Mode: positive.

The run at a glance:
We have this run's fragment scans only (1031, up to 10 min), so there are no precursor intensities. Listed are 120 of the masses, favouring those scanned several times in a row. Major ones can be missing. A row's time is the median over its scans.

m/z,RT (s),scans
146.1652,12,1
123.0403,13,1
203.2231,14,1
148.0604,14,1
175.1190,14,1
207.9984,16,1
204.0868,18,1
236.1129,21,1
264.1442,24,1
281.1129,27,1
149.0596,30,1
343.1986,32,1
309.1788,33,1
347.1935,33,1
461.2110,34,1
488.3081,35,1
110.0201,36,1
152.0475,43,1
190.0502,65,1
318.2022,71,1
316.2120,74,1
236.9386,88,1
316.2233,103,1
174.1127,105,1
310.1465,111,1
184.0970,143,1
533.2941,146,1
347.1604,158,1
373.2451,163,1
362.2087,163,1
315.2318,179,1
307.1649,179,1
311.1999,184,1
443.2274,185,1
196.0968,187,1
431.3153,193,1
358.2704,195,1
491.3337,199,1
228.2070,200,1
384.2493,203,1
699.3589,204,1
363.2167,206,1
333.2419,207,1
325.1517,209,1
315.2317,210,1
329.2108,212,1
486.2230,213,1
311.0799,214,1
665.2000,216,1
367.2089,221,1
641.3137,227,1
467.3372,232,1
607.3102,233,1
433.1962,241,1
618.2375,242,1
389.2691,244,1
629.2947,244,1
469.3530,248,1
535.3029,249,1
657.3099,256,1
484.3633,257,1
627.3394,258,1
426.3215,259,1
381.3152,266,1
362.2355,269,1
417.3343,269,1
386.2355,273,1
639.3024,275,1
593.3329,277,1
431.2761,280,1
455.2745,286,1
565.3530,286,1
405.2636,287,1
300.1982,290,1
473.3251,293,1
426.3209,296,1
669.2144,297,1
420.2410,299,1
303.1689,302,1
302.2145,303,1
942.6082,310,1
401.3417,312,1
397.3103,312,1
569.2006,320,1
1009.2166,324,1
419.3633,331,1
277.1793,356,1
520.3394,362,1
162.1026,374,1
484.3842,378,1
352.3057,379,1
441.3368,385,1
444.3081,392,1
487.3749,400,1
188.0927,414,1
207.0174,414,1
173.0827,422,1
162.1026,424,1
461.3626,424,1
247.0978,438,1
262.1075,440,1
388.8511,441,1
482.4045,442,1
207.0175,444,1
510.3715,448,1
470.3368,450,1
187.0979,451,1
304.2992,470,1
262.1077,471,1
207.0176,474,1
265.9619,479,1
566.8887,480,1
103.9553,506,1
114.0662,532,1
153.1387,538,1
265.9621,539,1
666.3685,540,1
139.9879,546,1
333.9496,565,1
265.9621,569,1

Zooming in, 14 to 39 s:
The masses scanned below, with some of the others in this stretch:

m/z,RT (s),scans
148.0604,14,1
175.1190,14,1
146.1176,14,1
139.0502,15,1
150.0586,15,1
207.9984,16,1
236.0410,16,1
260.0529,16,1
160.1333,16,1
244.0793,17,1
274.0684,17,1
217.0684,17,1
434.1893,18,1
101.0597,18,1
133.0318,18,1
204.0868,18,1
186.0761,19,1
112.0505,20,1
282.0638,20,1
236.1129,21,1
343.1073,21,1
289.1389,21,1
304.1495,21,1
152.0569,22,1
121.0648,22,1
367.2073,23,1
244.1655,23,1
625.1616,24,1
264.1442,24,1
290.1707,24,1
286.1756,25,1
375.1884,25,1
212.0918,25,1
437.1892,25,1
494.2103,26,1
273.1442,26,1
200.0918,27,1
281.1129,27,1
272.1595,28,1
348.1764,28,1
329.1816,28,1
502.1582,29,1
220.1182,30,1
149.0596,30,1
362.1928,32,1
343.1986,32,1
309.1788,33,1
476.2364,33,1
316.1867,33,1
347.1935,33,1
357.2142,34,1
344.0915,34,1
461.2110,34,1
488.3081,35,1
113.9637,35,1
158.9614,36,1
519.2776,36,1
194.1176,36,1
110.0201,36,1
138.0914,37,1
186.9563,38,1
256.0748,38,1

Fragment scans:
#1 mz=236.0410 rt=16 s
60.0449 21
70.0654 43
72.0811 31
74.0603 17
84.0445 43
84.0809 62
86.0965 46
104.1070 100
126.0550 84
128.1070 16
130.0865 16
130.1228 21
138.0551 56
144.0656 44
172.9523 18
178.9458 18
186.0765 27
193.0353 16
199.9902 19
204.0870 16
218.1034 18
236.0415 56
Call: Tentative composition C6H12KN3NaO3+. This ion alone may not settle the call.
Peaks: 236.0415: C6H12KN3NaO3+ precursor | 193.0353: C5H11KN2NaO2+ (loss of HNCO) | 126.0550: C6H8NO2+ | 86.0965: C5H12N+ (loss of CKN2NaO3) | 84.0809: C5H10N+ (loss of CH2KN2NaO3) | 84.0445: C4H6NO+ (loss of C2H6KN2NaO2) | 74.0603: C3H8NO+ (loss of C3H4KN2NaO2) | 72.0811: C4H10N+ (loss of C2H2KN2NaO3) | 70.0654: C4H8N+ (loss of C2H4KN2NaO3) | 60.0449: C2H6NO+ (loss of C4H6KN2NaO2)

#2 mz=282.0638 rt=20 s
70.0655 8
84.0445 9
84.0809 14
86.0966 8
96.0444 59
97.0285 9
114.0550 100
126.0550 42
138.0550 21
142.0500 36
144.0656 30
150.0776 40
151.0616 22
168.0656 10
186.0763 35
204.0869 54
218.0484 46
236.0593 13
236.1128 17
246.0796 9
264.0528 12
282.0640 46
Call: Tentative composition C9H16NO7S+.
Peaks: 282.0640: C9H16NO7S+ precursor | 264.0528: C9H14NO6S+ (loss of H2O) | 236.0593: C8H14NO5S+ (loss of CH2O2) | 218.0484: C8H12NO4S+ (loss of CH2O2 + H2O) | 204.0869: C8H14NO5+ (loss of CH2O2S) | 186.0763: C8H12NO4+ (loss of CH4O3S) | 168.0656: C8H10NO3+ | 144.0656: C6H10NO3+ (loss of C3H6O4S) | 142.0500: C6H8NO3+ (loss of C3H8O4S) | 138.0550: C7H8NO2+ | 126.0550: C6H8NO2+ (loss of C3H8O5S) | 114.0550: C5H8NO2+ (loss of C4H8O5S) | 97.0285: C5H5O2+ (loss of C4H11NO5S) | 96.0444: C5H6NO+ (loss of C4H10O6S) | 86.0966: C5H12N+ (loss of C4H4O7S) | 84.0809: C5H10N+ (loss of C4H6O7S) | 84.0445: C4H6NO+ (loss of C5H10O6S) | 70.0655: C4H8N+

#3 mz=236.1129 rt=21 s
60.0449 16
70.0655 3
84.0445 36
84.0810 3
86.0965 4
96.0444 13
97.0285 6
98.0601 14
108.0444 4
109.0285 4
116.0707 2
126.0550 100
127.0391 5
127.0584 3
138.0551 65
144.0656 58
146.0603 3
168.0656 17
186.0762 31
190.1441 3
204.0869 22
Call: Ion formula C9H18NO6+; adduct and structure open. Likely class: Organooxygen compounds.
Peaks: 204.0869: C8H14NO5+ (loss of CH4O) | 186.0762: C8H12NO4+ | 168.0656: C8H10NO3+ | 144.0656: C6H10NO3+ (loss of C3H8O3) | 138.0551: C7H8NO2+ | 127.0391: C6H7O3+ | 126.0550: C6H8NO2+ | 108.0444: C6H6NO+ | 98.0601: C5H8NO+ (loss of C4H10O5) | 97.0285: C5H5O2+ | 96.0444: C5H6NO+ | 84.0445: C4H6NO+ (loss of C5H12O5) | 60.0449: C2H6NO+ (loss of C7H12O5)

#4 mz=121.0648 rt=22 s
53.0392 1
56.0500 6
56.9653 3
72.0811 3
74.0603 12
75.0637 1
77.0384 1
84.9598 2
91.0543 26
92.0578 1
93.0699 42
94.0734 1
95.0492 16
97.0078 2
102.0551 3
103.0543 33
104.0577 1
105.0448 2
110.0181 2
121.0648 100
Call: Ion formula C8H9O+; adduct and structure open.
Peaks: 121.0648: C8H9O+ precursor | 103.0543: C8H7+ (loss of H2O) | 95.0492: C6H7O+ (loss of C2H2) | 93.0699: C7H9+ (loss of CO) | 91.0543: C7H7+ (loss of CH2O)

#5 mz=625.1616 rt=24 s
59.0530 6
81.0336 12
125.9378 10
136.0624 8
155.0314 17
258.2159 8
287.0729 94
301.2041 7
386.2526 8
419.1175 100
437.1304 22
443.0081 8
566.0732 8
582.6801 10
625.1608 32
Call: Likely formula C22H34O19 ([M+Na]+, ion C22H34NaO19+). Likely class: Organooxygen compounds.
Ranked candidates for C22H34O19 [M+Na]+: Ribocitrin, O=C(O)CCC(CC(=O)O)(OC1OC(CO)C(OC2OC(CO)C(O)C2OC2OC(CO)C(O)C2O)C1O)C(=O)O: 46% | O=C(O)CCC(CC(=O)O)(OC1OC(CO)C(OC2OC(CO)C(O)C2O)C1OC1OC(CO)C(O)C1O)C(=O)O: 18% | other: 36%
Peaks: 625.1608: C22H34NaO19+ precursor | 437.1304: C17H25O13+ (loss of C5H9NaO6) | 287.0729: C10H16NaO8+ | 155.0314: C5H8NaO4+ | 81.0336: C5H5O+

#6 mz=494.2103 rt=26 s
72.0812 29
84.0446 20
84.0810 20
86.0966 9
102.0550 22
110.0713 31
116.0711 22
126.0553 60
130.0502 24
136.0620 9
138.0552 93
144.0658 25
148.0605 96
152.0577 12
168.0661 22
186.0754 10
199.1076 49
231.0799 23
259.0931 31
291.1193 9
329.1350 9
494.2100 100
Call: Small ions: 168.0661 C8H10NO3+, 144.0658 C6H10NO3+, 138.0552 C7H8NO2+, 136.0620 C5H6N5+, 130.0502 C5H8NO3+, 126.0553 C6H8NO2+, 116.0711 C5H10NO2+, 110.0713 C5H8N3+, 102.0550 C4H8NO2+, 86.0966 C5H12N+, 84.0810 C5H10N+, 84.0446 C4H6NO+, 72.0812 C4H10N+.

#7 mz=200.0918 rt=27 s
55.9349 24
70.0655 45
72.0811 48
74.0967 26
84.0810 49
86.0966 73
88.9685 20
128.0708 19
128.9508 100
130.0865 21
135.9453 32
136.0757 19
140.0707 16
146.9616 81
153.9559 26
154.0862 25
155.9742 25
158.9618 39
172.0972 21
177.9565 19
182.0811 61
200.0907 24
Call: Ion formula C9H14NO4+; adduct and structure open.
Peaks: 200.0907: C9H14NO4+ precursor | 182.0811: C9H12NO3+ (loss of H2O) | 172.0972: C8H14NO3+ (loss of CO) | 154.0862: C8H12NO2+ (loss of CH2O2) | 140.0707: C7H10NO2+ (loss of C2H4O2) | 136.0757: C8H10NO+ (loss of CH2O2 + H2O) | 130.0865: C6H12NO2+ (loss of C3H2O2) | 128.0708: C6H10NO2+ (loss of C3H4O2) | 86.0966: C5H12N+ (loss of C4H2O4) | 84.0810: C5H10N+ (loss of C4H4O4) | 72.0811: C4H10N+ (loss of C5H4O4) | 70.0655: C4H8N+ (loss of C5H6O4)

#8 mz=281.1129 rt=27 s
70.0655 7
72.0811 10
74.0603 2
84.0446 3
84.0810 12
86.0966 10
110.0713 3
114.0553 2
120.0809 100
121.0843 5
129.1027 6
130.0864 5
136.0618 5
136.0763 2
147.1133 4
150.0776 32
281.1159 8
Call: Likely H-phe-asp-oh, NC(Cc1ccccc1)C(=O)NC(CC(=O)O)C(=O)O or a close isomer (C13H16N2O5, [M+H]+). Likely class: Carboxylic acids and derivatives.
Peaks: 281.1159: C13H17N2O5+ precursor | 130.0864: C6H12NO2+ (loss of C7H5NO3) | 129.1027: C6H13N2O+ (loss of C7H4O4) | 120.0809: C8H10N+ (loss of C5H7NO5) | 86.0966: C5H12N+ (loss of C8H5NO5) | 84.0810: C5H10N+ (loss of C8H7NO5) | 72.0811: C4H10N+ | 70.0655: C4H8N+

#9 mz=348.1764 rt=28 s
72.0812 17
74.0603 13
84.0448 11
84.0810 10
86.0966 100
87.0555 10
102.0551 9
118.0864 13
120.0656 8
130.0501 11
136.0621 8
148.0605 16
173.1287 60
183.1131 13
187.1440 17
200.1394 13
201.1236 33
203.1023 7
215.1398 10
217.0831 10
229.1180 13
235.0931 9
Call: Likely formula C14H25N3O7 ([M+H]+, ion C14H26N3O7+). Likely class: Polypeptides.
Ranked candidates for C14H25N3O7 [M+H]+: Leu-Ser-Glu, CC(C)CC(N)C(=O)NC(CO)C(=O)NC(CCC(=O)O)C(=O)O: 17% | other: 83%
Peaks: 235.0931: C8H15N2O6+ (loss of C6H11NO) | 229.1180: C10H17N2O4+ (loss of C4H9NO3) | 215.1398: C10H19N2O3+ (loss of C4H7NO4) | 203.1023: C8H15N2O4+ (loss of C6H11NO3) | 201.1236: C9H17N2O3+ (loss of C5H9NO4) | 200.1394: C9H18N3O2+ (loss of C5H8O5) | 187.1440: C9H19N2O2+ (loss of C5H7NO5) | 183.1131: C9H15N2O2+ (loss of C5H11NO5) | 173.1287: C8H17N2O2+ (loss of C6H9NO5) | 148.0605: C5H10NO4+ | 130.0501: C5H8NO3+ | 120.0656: C4H10NO3+ | 118.0864: C5H12NO2+ | 102.0551: C4H8NO2+ | 87.0555: C3H7N2O+ | 86.0966: C5H12N+ | 84.0810: C5H10N+ | 84.0448: C4H6NO+ | 74.0603: C3H8NO+ | 72.0812: C4H10N+

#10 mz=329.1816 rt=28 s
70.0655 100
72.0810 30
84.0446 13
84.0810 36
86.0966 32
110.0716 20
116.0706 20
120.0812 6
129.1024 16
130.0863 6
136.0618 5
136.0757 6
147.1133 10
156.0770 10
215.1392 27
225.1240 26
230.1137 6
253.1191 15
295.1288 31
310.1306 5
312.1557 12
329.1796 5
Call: [M+H]+ of C14H24N4O5; a weak lead is Asn-Pro-Val, CC(C)C(NC(=O)C1CCCN1C(=O)C(N)CC(N)=O)C(=O)O or something close to it.
Peaks: 329.1796: C14H25N4O5+ precursor | 312.1557: C14H22N3O5+ (loss of NH3) | 253.1191: C12H17N2O4+ (loss of C2H8N2O) | 230.1137: C9H16N3O4+ (loss of C5H9NO) | 225.1240: C11H17N2O3+ (loss of C3H8N2O2) | 215.1392: C10H19N2O3+ (loss of C4H6N2O2) | 156.0770: C6H10N3O2+ (loss of C8H15NO3) | 147.1133: C6H15N2O2+ (loss of C8H10N2O3) | 136.0757: C8H10NO+ (loss of C6H15N3O4) | 130.0863: C6H12NO2+ (loss of C8H13N3O3) | 129.1024: C6H13N2O+ | 120.0812: C8H10N+ | 116.0706: C5H10NO2+ | 110.0716: C5H8N3+ | 86.0966: C5H12N+ | 84.0810: C5H10N+ | 84.0446: C4H6NO+ | 72.0810: C4H10N+ | 70.0655: C4H8N+

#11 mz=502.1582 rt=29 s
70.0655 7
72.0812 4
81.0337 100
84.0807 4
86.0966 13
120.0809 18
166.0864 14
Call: Formula candidates: C20H29N3O10P+, score 0.24; C25H25N3NaO7+, score 0.13. Small ions: 120.0809 C8H10N+, 86.0966 C5H12N+, 81.0337 C5H5O+, 70.0655 C4H8N+.

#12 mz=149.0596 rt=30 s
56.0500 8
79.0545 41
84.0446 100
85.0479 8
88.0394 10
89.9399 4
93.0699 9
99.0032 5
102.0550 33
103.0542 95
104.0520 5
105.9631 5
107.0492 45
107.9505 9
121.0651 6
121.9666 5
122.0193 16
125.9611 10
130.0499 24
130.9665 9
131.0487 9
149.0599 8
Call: Likely formula C9H8O2 ([M+H]+, ion C9H9O2+).

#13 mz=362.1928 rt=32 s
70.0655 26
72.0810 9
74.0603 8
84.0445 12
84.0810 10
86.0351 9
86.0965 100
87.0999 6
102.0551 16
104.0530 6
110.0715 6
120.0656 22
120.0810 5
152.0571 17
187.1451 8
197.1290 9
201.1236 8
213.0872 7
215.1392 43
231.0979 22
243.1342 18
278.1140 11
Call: [M+H]+ of C15H27N3O7; a weak lead is Ile-Glu-Thr, CCC(C)C(N)C(=O)NC(CCC(=O)O)C(=O)NC(C(=O)O)C(C)O or something close to it. Likely class: Polypeptides.
Ranked candidates for C15H27N3O7 [M+H]+: Ile-Glu-Thr, CCC(C)C(N)C(=O)NC(CCC(=O)O)C(=O)NC(C(=O)O)C(C)O: 42% | Leu-Glu-Thr, CC(C)CC(N)C(=O)NC(CCC(=O)O)C(=O)NC(C(=O)O)C(C)O: 7% | other: 51%
Peaks: 278.1140: C13H16N3O4+ | 243.1342: C11H19N2O4+ (loss of C4H9NO3) | 231.0979: C9H15N2O5+ (loss of C6H13NO2) | 215.1392: C10H19N2O3+ (loss of C5H9NO4) | 213.0872: C9H13N2O4+ (loss of C6H15NO3) | 201.1236: C9H17N2O3+ (loss of C6H11NO4) | 197.1290: C10H17N2O2+ (loss of C5H11NO5) | 187.1451: C9H19N2O2+ (loss of C6H9NO5) | 120.0810: C8H10N+ | 120.0656: C4H10NO3+ | 110.0715: C5H8N3+ | 102.0551: C4H8NO2+ | 86.0965: C5H12N+ | 84.0810: C5H10N+ | 84.0445: C4H6NO+ | 74.0603: C3H8NO+ | 72.0810: C4H10N+ | 70.0655: C4H8N+

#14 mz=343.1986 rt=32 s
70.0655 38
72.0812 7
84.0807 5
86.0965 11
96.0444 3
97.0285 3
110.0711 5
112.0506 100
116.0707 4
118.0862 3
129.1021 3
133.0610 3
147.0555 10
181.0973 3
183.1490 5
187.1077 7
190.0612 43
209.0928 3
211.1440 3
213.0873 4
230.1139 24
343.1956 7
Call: Likely formula C15H26N4O5 ([M+H]+, ion C15H27N4O5+). This scan alone may not settle the call.
Ranked candidates for C15H26N4O5 [M+H]+: Leu-Asn-Pro, CC(C)CC(N)C(=O)NC(CC(N)=O)C(=O)N1CCCC1C(=O)O: 4% | Gln-Val-Pro, CC(C)C(NC(=O)C(N)CCC(N)=O)C(=O)N1CCCC1C(=O)O: 3% | Asn-Ile-Pro, CCC(C)C(NC(=O)C(N)CC(N)=O)C(=O)N1CCCC1C(=O)O: 3% | other: 90%
Peaks: 343.1956: C15H27N4O5+ precursor | 230.1139: C9H16N3O4+ (loss of C6H11NO) | 187.1077: C8H15N2O3+ (loss of C7H12N2O2) | 183.1490: C10H19N2O+ (loss of C5H8N2O4) | 147.0555: C8H7N2O+ | 116.0707: C5H10NO2+ | 112.0506: C4H6N3O+ | 110.0711: C5H8N3+ | 86.0965: C5H12N+ | 84.0807: C5H10N+ | 72.0812: C4H10N+ | 70.0655: C4H8N+

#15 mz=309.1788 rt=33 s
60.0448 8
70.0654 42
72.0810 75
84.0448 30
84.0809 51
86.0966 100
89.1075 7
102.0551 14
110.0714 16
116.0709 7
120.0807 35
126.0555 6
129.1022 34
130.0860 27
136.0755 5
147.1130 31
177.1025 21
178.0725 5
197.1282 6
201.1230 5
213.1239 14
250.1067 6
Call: Likely formula C16H24N2O4 ([M+H]+, ion C16H25N2O4+).
Peaks: 250.1067: C13H16NO4+ (loss of C3H9N) | 213.1239: C10H17N2O3+ (loss of C6H8O) | 201.1230: C9H17N2O3+ (loss of C7H8O) | 197.1282: C10H17N2O2+ (loss of C6H8O2) | 177.1025: C10H13N2O+ (loss of C6H12O3) | 147.1130: C6H15N2O2+ (loss of C10H10O2) | 136.0755: C8H10NO+ (loss of C8H15NO3) | 130.0860: C6H12NO2+ (loss of C10H13NO2) | 129.1022: C6H13N2O+ (loss of C10H12O3) | 126.0555: C6H8NO2+ (loss of C10H17NO2) | 120.0807: C8H10N+ (loss of C8H15NO4) | 116.0709: C5H10NO2+ (loss of C11H15NO2) | 102.0551: C4H8NO2+ | 89.1075: C4H13N2+ | 86.0966: C5H12N+ | 84.0809: C5H10N+ | 84.0448: C4H6NO+ | 72.0810: C4H10N+ | 70.0654: C4H8N+ | 60.0448: C2H6NO+

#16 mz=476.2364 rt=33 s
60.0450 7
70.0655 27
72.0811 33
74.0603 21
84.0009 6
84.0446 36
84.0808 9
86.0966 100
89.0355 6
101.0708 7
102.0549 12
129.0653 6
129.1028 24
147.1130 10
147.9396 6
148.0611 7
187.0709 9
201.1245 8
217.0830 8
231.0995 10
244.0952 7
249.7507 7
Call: Tentative composition C19H34N5O9+.
Peaks: 231.0995: C12H13N3O2+• | 217.0830: C8H13N2O5+ | 187.0709: C7H11N2O4+ | 147.1130: C6H15N2O2+ | 129.1028: C6H13N2O+ | 129.0653: C5H9N2O2+ | 102.0549: C4H8NO2+ | 101.0708: C4H9N2O+ | 89.0355: C2H5N2O2+ | 86.0966: C5H12N+ | 84.0808: C5H10N+ | 84.0446: C4H6NO+ | 74.0603: C3H8NO+ | 72.0811: C4H10N+ | 70.0655: C4H8N+ | 60.0450: C2H6NO+

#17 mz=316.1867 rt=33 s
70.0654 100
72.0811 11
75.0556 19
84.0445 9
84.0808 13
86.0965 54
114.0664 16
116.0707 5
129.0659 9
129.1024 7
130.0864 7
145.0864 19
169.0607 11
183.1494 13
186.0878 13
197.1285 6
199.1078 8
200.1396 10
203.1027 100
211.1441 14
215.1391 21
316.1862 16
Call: [M+H]+ of C14H25N3O5; a weak lead is Ile-Pro-Ser, CCC(C)C(N)C(=O)N1CCCC1C(=O)NC(CO)C(=O)O or something close to it. Likely class: Polypeptides.
Peaks: 316.1862: C14H26N3O5+ precursor | 215.1391: C10H19N2O3+ (loss of C4H7NO2) | 211.1441: C11H19N2O2+ (loss of C3H7NO3) | 203.1027: C8H15N2O4+ (loss of C6H11NO) | 200.1396: C9H18N3O2+ (loss of C5H8O3) | 199.1078: C9H15N2O3+ (loss of C5H11NO2) | 197.1285: C10H17N2O2+ (loss of C4H9NO3) | 186.0878: C7H12N3O3+ (loss of C7H14O2) | 183.1494: C10H19N2O+ (loss of C4H7NO4) | 169.0607: C7H9N2O3+ (loss of C7H17NO2) | 145.0864: C7H13O3+ (loss of C7H13N3O2) | 130.0864: C6H12NO2+ (loss of C8H14N2O3) | 129.1024: C6H13N2O+ (loss of C8H13NO4) | 129.0659: C5H9N2O2+ (loss of C9H17NO3) | 114.0664: C4H8N3O+ | 86.0965: C5H12N+ | 84.0808: C5H10N+ | 84.0445: C4H6NO+ | 75.0556: C2H7N2O+ | 72.0811: C4H10N+ | 70.0654: C4H8N+

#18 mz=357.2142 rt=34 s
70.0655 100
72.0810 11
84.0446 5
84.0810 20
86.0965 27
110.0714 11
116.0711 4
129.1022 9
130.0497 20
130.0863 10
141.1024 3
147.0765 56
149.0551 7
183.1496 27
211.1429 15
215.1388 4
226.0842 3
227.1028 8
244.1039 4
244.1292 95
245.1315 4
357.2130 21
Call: Likely formula C16H28N4O5 ([M+H]+, ion C16H29N4O5+).
Ranked candidates for C16H28N4O5 [M+H]+: Leu-Pro-Gln, CC(C)CC(N)C(=O)N1CCCC1C(=O)NC(CCC(N)=O)C(=O)O: 24% | Ile-Pro-Gln, CCC(C)C(N)C(=O)N1CCCC1C(=O)NC(CCC(N)=O)C(=O)O: 15% | other: 61%
Peaks: 357.2130: C16H29N4O5+ precursor | 244.1292: C10H18N3O4+ (loss of C6H11NO) | 227.1028: C10H15N2O4+ (loss of C6H14N2O) | 183.1496: C10H19N2O+ (loss of C6H10N2O4) | 149.0551: C4H9N2O4+ | 147.0765: C5H11N2O3+ | 130.0863: C6H12NO2+ | 130.0497: C5H8NO3+ | 129.1022: C6H13N2O+ | 110.0714: C5H8N3+ | 86.0965: C5H12N+ | 84.0810: C5H10N+ | 84.0446: C4H6NO+ | 72.0810: C4H10N+ | 70.0655: C4H8N+

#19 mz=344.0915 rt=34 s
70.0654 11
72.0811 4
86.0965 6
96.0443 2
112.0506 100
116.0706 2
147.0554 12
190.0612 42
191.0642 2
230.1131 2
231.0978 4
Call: Formula candidates: C13H18N3O6S+, score 0.42. Small ions: 112.0506 C4H6N3O+, 86.0965 C5H12N+, 70.0654 C4H8N+.

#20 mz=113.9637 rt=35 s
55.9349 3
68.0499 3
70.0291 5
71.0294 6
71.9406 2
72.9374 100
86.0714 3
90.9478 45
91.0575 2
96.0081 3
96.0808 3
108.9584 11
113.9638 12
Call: Reads as iron adduct ion (FeC2H4NO+).

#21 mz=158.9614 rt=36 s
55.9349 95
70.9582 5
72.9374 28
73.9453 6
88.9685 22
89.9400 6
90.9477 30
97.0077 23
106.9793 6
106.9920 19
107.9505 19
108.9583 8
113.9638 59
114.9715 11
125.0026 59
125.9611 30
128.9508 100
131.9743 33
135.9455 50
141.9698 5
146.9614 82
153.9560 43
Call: Reads as salt cluster ion.

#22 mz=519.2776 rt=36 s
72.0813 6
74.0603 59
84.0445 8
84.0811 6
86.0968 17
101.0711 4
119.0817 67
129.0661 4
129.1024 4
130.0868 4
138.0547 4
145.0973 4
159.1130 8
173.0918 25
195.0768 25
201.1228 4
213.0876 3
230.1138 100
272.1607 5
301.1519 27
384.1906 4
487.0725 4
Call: Tentative composition C21H39N6O9+. This ion alone may not settle the call.
Peaks: 272.1607: C12H22N3O4+ | 230.1138: C9H16N3O4+ | 201.1228: C9H17N2O3+ | 195.0768: C9H11N2O3+ | 173.0918: C7H13N2O3+ | 159.1130: C7H15N2O2+ | 145.0973: C6H13N2O2+ | 129.1024: C6H13N2O+ | 119.0817: C4H11N2O2+ | 101.0711: C4H9N2O+ | 86.0968: C5H12N+ | 84.0811: C5H10N+ | 84.0445: C4H6NO+ | 74.0603: C3H8NO+ | 72.0813: C4H10N+

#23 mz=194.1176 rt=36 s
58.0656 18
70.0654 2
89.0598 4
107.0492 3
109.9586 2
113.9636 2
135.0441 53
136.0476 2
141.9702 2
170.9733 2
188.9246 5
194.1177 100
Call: Tentatively (4-carboxyphenyl)methyl-trimethylazanium, C[N+](C)(C)Cc1ccc(C(=O)O)cc1 (C11H16NO2, [M]+).
Ranked candidates for C11H16NO2 [M]+: (4-carboxyphenyl)methyl-trimethylazanium, C[N+](C)(C)Cc1ccc(C(=O)O)cc1: 55% | (3-carboxyphenyl)methyl-trimethylazanium, C[N+](C)(C)Cc1cccc(C(=O)O)c1: 6% | other: 39%
Peaks: 194.1177: C11H16NO2+ precursor | 135.0441: C8H7O2+ (loss of C3H9N) | 107.0492: C7H7O+ (loss of C4H9NO) | 58.0656: C3H8N+ (loss of C8H8O2)

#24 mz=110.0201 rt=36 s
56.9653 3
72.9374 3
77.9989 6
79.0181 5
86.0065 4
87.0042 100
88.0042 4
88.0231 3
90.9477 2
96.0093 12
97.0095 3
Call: Reads as inorganic or metal-containing ion. This scan alone may not settle the call.

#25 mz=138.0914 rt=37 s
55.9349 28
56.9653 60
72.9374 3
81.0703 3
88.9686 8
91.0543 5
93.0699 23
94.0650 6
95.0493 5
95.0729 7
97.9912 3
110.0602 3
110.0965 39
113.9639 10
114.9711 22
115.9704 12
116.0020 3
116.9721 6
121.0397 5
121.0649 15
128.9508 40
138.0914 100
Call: Tentative composition C8H12NO+.

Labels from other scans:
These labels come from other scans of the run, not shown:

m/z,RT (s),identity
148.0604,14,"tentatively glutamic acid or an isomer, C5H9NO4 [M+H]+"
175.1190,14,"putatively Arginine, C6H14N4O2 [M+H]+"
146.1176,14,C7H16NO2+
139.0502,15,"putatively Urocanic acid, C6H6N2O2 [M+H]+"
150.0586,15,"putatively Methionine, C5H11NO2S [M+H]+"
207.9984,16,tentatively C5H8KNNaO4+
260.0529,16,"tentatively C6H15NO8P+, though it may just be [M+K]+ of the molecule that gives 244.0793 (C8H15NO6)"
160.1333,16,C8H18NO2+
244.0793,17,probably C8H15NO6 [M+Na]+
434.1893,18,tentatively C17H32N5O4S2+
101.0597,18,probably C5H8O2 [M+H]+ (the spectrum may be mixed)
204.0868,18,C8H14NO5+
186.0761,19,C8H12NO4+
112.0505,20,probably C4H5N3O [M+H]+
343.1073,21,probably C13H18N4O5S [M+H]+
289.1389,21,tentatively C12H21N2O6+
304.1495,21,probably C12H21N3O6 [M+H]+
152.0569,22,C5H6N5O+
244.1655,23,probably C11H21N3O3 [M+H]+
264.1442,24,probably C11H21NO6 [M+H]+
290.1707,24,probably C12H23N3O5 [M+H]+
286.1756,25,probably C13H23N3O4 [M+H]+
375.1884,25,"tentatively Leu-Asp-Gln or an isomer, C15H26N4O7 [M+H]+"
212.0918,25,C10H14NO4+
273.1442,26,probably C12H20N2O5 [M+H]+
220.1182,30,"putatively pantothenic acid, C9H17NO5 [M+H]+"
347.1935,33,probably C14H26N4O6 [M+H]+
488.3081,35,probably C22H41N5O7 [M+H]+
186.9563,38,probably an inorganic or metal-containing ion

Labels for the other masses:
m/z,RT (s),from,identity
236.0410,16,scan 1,tentatively C6H12KN3NaO3+
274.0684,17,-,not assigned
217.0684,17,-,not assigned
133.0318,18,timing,probably [M+H-NH3]+ of the molecule that gives 150.0586 (putatively Methionine)
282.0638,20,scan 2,tentatively C9H16NO7S+
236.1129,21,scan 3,C9H18NO6+
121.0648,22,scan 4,C8H9O+
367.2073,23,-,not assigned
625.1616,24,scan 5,probably C22H34O19 [M+Na]+
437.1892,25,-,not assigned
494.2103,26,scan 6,not assigned
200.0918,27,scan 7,C9H14NO4+
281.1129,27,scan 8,"likely H-phe-asp-oh or an isomer, C13H16N2O5 [M+H]+"
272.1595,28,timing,probably [M+H-H2O]+ of the molecule that gives 290.1707 (C12H23N3O5)
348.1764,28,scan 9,probably C14H25N3O7 [M+H]+
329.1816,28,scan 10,"tentatively Asn-Pro-Val or an isomer, C14H24N4O5 [M+H]+"
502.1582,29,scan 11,not assigned
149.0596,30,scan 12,probably C9H8O2 [M+H]+
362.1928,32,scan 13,"tentatively Ile-Glu-Thr or an isomer, C15H27N3O7 [M+H]+"
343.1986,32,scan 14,probably C15H26N4O5 [M+H]+
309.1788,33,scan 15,probably C16H24N2O4 [M+H]+
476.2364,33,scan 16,tentatively C19H34N5O9+
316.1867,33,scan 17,"tentatively Ile-Pro-Ser or an isomer, C14H25N3O5 [M+H]+"
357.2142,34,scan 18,probably C16H28N4O5 [M+H]+
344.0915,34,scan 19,not assigned
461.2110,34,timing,probably [2M+Na]+ of the molecule that gives 220.1182 (putatively pantothenic acid)
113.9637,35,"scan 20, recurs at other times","probably an iron adduct ion (perhaps background, or a peak's tail)"
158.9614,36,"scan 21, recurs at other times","probably a salt cluster ion (perhaps background, or a peak's tail)"
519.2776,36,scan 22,tentatively C21H39N6O9+
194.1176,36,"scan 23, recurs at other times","tentatively (4-carboxyphenyl)methyl-trimethylazanium, C11H16NO2 [M]+, usually a lab contaminant (perhaps background, or a peak's tail)"
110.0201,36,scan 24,probably an inorganic or metal-containing ion
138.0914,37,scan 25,tentatively C8H12NO+
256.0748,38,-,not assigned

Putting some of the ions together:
- At 15 s, 2 masses probably come from one molecule, putatively Methionine (C5H11NO2S): 150.0586 [M+H]+ and 133.0318 [M+H-NH3]+.
- At 24 s, 2 masses probably come from one molecule, C12H23N3O5: 290.1707 [M+H]+ and 272.1595 [M+H-H2O]+.
- At 30 s, 2 masses probably come from one molecule, putatively pantothenic acid (C9H17NO5): 220.1182 [M+H]+ and 461.2110 [2M+Na]+.